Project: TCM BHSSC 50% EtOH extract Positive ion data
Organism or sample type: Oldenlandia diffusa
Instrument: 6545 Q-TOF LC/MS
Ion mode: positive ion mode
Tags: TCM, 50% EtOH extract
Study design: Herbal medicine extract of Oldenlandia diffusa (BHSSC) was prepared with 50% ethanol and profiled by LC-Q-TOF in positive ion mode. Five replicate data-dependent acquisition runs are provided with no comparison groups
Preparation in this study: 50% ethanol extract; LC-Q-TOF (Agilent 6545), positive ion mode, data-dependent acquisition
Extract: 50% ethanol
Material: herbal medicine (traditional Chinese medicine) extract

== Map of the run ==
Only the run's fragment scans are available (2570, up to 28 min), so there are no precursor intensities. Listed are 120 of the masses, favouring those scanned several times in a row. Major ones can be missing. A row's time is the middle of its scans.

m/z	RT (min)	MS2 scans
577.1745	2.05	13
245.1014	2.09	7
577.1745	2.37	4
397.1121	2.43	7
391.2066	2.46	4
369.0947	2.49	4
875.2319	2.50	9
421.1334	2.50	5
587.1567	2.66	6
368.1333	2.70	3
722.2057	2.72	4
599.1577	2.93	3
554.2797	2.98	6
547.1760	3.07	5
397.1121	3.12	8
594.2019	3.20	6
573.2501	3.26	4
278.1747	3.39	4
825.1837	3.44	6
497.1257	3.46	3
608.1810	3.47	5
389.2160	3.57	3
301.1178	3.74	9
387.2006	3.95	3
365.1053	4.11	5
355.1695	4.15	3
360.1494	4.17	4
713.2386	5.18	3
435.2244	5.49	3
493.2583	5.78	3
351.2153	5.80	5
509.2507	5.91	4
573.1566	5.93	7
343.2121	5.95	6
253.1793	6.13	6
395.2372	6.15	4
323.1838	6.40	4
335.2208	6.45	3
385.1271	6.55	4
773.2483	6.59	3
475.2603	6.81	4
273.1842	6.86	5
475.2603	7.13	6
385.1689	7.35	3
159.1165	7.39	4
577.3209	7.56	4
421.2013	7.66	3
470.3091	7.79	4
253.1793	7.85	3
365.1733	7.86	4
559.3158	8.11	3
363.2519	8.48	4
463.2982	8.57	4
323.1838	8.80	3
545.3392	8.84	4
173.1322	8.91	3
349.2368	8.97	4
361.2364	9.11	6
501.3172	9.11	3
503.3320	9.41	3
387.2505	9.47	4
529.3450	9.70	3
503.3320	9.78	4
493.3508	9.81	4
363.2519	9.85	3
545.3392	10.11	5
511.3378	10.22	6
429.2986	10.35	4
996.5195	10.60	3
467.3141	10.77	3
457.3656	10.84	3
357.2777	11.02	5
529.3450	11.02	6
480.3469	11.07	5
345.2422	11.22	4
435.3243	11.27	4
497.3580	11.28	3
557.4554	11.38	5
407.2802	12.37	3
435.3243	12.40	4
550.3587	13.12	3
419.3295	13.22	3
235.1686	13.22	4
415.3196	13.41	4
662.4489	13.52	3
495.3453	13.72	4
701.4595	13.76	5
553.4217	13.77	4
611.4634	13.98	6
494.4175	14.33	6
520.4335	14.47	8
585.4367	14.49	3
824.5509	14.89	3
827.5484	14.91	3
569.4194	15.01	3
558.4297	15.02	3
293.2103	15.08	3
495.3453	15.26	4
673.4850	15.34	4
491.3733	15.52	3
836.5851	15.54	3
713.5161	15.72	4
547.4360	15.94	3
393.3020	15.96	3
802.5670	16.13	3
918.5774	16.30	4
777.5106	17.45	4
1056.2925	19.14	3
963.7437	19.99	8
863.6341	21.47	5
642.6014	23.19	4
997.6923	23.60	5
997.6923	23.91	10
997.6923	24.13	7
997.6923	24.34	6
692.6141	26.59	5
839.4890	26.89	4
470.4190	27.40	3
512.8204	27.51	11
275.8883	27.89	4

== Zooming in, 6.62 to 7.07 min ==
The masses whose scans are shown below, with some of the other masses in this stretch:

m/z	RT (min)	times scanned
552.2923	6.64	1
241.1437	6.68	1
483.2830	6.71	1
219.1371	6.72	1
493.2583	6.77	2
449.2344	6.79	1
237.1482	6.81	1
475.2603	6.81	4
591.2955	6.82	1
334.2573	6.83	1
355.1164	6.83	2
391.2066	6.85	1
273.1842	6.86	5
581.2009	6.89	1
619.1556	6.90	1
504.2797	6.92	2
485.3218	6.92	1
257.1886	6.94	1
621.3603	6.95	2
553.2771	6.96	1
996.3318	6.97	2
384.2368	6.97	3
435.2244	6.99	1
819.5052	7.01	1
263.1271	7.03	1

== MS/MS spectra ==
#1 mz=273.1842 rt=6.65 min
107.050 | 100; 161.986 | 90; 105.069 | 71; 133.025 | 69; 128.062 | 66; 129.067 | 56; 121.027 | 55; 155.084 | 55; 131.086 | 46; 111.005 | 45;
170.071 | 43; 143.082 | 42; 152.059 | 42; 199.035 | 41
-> Best ion formula, uncertain: C18H25O2+. Some main peaks are unassigned, so the spectrum may be mixed.

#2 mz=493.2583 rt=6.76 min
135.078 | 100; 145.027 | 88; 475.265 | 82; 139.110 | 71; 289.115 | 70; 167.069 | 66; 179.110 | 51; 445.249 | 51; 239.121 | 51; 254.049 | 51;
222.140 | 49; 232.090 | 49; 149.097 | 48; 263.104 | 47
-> No confident match or formula.

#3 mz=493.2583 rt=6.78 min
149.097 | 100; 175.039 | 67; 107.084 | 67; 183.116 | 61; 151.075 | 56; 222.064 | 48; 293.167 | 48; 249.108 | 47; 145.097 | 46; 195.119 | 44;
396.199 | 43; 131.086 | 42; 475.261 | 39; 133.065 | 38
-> Best ion formula, uncertain: C30H37O6+.

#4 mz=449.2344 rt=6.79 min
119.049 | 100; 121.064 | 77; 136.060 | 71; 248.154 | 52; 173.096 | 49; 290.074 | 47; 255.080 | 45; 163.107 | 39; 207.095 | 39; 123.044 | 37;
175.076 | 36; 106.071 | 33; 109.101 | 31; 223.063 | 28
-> Fragments with one fitting formula: 109.101 C8H13+.

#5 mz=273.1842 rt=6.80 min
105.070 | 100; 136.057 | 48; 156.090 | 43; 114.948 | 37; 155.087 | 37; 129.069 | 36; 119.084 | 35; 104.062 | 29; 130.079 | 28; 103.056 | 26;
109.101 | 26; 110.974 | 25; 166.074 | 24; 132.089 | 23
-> Best ion formula, uncertain: C18H25O2+.

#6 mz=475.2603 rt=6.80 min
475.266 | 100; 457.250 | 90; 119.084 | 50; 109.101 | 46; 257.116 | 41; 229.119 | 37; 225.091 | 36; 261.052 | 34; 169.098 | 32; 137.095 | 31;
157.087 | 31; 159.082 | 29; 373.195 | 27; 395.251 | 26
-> Losses from the precursor: H2O to 457.250. Fragments with one fitting formula: 109.101 C8H13+.

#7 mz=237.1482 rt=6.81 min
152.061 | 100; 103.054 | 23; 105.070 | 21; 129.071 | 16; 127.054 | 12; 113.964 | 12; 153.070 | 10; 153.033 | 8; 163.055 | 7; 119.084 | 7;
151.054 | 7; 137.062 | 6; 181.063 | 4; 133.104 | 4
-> Best ion formula, uncertain: C14H21O3+.

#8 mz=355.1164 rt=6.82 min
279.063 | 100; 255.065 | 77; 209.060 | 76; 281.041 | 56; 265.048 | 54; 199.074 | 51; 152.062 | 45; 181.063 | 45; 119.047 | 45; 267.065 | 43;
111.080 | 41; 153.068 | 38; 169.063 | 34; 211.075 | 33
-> Ion C20H19O6+, likely [M+H]+ of C20H18O6; structure open.
Ranked candidates for C20H18O6 [M+H]+: CC1(C)Oc2ccc(-c3coc4cc(O)ccc4c3=O)cc2C(O)C1O 0.13; CCOC(CC=O)Oc1ccc2c(=O)c(-c3ccc(O)cc3)coc2c1 0.06; 5-[3-(4-hydroxyphenyl)-4-oxochromen-7-yl]oxypentanoic acid, O=C(O)CCCCOc1ccc2c(=O)c(-c3ccc(O)cc3)coc2c1 0.05; not listed 0.76
Fragment ions: 111.080 C7H11O+; 169.063 C12H9O+; 181.063 C13H9O+; 199.074 C13H11O2+; 209.060 C14H9O2+; 211.075 C14H11O2+; 255.065 C15H11O4+; 265.048 C16H9O4+ (loss of C4H10O2); 267.065 C16H11O4+ (loss of C4H8O2); 279.063 C17H11O4+ (loss of C3H8O2); 281.041 C16H9O5+ (loss of C4H10O)

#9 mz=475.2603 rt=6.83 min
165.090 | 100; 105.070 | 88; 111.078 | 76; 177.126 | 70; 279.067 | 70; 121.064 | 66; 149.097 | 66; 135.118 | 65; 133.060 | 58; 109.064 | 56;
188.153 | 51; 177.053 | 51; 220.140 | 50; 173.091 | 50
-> Fragments with one fitting formula: 105.070 C8H9+.

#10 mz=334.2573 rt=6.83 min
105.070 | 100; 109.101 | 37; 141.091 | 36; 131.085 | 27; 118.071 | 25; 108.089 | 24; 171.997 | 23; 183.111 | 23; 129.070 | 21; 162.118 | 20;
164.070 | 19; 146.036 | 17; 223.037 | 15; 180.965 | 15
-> Fragments with one fitting formula: 131.085 C10H11+, 129.070 C10H9+, 109.101 C8H13+, 105.070 C8H9+. Tentative formulas, best first: C17H36NO5+, score 0.16.

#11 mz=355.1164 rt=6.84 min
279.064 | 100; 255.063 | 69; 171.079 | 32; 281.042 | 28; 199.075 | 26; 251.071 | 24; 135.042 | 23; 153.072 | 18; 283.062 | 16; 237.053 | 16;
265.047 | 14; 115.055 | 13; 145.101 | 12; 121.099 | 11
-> Best ion formula, uncertain: C20H19O6+.
Fragment ions: 115.055 C9H7+; 145.101 C11H13+; 171.079 C12H11O+; 199.075 C13H11O2+; 237.053 C15H9O3+; 251.071 C16H11O3+; 255.063 C15H11O4+; 265.047 C16H9O4+ (loss of C4H10O2); 279.064 C17H11O4+ (loss of C3H8O2); 281.042 C16H9O5+ (loss of C4H10O)

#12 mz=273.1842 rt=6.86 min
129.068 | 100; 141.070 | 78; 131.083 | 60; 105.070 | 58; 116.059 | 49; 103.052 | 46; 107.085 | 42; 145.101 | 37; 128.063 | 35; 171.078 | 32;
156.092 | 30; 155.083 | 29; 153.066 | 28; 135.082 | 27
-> Best ion formula, uncertain: C18H25O2+. Some main peaks are unassigned, so the spectrum may be mixed.

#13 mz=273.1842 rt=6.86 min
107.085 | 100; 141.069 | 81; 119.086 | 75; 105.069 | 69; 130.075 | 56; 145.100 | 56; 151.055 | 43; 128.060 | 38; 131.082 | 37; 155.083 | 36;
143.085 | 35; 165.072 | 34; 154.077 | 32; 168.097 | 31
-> Best ion formula, uncertain: C18H25O2+. Some main peaks are unassigned, so the spectrum may be mixed.

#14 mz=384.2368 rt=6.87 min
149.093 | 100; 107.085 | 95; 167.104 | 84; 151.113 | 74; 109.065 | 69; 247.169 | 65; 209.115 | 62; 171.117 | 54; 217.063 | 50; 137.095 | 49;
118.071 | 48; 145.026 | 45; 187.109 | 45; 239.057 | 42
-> Best ion formula, uncertain: C20H34NO6+.

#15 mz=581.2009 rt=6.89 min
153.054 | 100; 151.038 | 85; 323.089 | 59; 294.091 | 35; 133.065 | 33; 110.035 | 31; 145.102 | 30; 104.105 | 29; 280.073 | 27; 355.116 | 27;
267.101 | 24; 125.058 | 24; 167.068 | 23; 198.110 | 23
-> Fragments with one fitting formula: 145.102 C11H13+.

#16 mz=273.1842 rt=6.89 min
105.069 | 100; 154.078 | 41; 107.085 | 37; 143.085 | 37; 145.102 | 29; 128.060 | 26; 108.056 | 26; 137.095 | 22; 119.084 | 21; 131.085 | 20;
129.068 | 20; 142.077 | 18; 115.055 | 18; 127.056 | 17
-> Best ion formula, uncertain: C18H25O2+.
Fragment ions: 105.069 C8H9+; 107.085 C8H11+; 119.084 C9H11+; 131.085 C10H11+; 137.095 C9H13O+; 143.085 C11H11+; 145.102 C11H13+

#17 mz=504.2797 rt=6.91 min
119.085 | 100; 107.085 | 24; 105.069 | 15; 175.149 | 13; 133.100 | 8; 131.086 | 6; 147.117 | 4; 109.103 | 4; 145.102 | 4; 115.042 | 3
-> Ion C24H42NO10+, likely [M+NH4]+ of C24H38O10; structure open.
Fragment ions: 105.069 C8H9+; 107.085 C8H11+; 119.085 C9H11+; 131.086 C10H11+; 133.100 C10H13+; 147.117 C11H15+; 175.149 C13H19+

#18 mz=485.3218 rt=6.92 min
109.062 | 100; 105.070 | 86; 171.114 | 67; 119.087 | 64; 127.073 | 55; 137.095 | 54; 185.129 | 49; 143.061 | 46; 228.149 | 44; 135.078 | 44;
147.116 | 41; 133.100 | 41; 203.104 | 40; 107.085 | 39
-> Fragments with one fitting formula: 147.116 C11H15+, 133.100 C10H13+, 105.070 C8H9+.

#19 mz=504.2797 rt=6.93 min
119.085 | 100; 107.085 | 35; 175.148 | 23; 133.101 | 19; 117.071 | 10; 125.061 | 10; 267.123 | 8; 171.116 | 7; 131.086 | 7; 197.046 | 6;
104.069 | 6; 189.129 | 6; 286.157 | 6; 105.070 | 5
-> Ion C24H42NO10+, likely [M+NH4]+ of C24H38O10; structure open. This scan alone may not settle the call.
Fragment ions: 105.070 C8H9+; 107.085 C8H11+; 117.071 C9H9+; 119.085 C9H11+; 131.086 C10H11+; 133.101 C10H13+; 171.116 C13H15+; 175.148 C13H19+; 267.123 C14H19O5+

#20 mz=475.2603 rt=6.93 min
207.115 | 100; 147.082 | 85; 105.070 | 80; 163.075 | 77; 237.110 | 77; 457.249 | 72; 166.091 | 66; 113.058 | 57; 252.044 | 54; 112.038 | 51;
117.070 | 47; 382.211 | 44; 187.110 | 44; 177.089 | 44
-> Losses from the precursor: H2O to 457.249. Fragments with one fitting formula: 117.070 C9H9+, 105.070 C8H9+.

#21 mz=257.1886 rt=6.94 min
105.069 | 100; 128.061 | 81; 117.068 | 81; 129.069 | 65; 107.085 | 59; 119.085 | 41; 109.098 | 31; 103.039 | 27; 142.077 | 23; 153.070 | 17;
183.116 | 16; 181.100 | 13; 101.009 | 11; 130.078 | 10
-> Best ion formula, uncertain: C18H25O+.
Fragment ions: 105.069 C8H9+; 107.085 C8H11+; 117.068 C9H9+; 119.085 C9H11+; 129.069 C10H9+; 183.116 C14H15+ (loss of C4H10O)

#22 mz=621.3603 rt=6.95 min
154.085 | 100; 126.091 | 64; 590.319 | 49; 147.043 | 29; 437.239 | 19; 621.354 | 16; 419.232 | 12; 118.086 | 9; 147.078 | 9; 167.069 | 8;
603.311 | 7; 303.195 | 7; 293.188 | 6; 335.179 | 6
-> Losses from the precursor: CH5N to 590.319. Fragments with one fitting formula: 118.086 C5H12NO2+.

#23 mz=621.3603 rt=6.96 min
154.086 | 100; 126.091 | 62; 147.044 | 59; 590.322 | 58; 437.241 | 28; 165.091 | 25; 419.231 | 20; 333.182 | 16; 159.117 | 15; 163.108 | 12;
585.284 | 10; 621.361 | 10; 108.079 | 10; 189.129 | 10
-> Fragments with one fitting formula: 159.117 C12H15+.

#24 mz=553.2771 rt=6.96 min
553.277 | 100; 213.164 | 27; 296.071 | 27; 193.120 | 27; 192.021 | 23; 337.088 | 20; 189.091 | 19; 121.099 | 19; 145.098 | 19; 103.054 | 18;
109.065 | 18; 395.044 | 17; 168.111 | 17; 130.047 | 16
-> Best ion formula, uncertain: C30H42NaO8+. Another ion of the same compound would help confirm this.
Fragment ions: 103.054 C8H7+; 109.065 C7H9O+; 189.091 C12H13O2+; 213.164 C16H21+; 553.277 C30H42NaO8+ precursor

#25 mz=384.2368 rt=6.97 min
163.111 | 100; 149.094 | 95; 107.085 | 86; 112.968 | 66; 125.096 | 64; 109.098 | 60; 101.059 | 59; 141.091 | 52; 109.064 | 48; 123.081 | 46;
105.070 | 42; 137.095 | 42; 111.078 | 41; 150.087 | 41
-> Best ion formula, uncertain: C20H34NO6+.
Fragment ions: 101.059 C5H9O2+; 105.070 C8H9+; 107.085 C8H11+; 109.064 C7H9O+; 123.081 C8H11O+; 125.096 C8H13O+; 137.095 C9H13O+; 141.091 C8H13O2+; 149.094 C10H13O+; 163.111 C11H15O+

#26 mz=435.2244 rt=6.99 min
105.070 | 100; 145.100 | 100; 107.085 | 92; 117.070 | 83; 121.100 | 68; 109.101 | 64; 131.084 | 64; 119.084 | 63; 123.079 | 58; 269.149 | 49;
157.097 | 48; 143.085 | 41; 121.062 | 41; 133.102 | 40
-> Fragments with one fitting formula: 143.085 C11H11+, 117.070 C9H9+, 109.101 C8H13+, 105.070 C8H9+.

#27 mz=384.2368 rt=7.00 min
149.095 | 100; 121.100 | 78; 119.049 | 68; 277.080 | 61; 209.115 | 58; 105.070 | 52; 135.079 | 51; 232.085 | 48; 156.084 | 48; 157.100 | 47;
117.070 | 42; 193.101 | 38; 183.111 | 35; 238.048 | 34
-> Best ion formula, uncertain: C20H34NO6+.
Fragment ions: 105.070 C8H9+; 117.070 C9H9+; 119.049 C8H7O+; 121.100 C9H13+; 135.079 C9H11O+; 149.095 C10H13O+; 157.100 C12H13+; 193.101 C15H13+; 209.115 C12H17O3+

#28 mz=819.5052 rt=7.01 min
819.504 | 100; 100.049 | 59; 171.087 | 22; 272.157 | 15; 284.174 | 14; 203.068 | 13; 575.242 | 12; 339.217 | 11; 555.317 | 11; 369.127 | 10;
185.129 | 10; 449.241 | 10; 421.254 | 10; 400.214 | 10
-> Unassigned.

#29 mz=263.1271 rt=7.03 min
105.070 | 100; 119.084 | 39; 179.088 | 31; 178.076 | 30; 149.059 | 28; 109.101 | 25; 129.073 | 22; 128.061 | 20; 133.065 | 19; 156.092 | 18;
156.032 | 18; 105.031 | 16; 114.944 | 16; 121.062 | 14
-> Ion C15H19O4+, likely [M+H]+ of C15H18O4; structure open.
Fragment ions: 105.070 C8H9+; 109.101 C8H13+; 119.084 C9H11+; 133.065 C9H9O+; 149.059 C9H9O2+

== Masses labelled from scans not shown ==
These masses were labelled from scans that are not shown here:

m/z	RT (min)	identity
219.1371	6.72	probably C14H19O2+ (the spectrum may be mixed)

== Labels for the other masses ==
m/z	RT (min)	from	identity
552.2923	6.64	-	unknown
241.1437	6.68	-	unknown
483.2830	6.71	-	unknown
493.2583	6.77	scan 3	tentatively C30H37O6+
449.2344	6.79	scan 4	unknown
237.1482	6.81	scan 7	tentatively C14H21O3+
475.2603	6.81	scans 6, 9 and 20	unknown
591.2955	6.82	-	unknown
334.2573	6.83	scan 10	unknown
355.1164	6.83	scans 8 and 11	probably C20H18O6 [M+H]+
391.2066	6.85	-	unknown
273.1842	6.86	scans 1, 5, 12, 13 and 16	tentatively C18H25O2+ (the spectrum may be mixed)
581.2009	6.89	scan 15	unknown
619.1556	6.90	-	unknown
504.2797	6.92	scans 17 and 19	probably C24H38O10 [M+NH4]+
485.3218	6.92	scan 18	unknown
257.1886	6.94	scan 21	tentatively C18H25O+
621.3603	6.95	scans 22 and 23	unknown
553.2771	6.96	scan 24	tentatively C30H42NaO8+
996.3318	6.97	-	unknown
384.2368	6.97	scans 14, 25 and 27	tentatively C20H34NO6+
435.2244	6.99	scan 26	unknown
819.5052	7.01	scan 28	unknown
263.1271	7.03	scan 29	probably C15H18O4 [M+H]+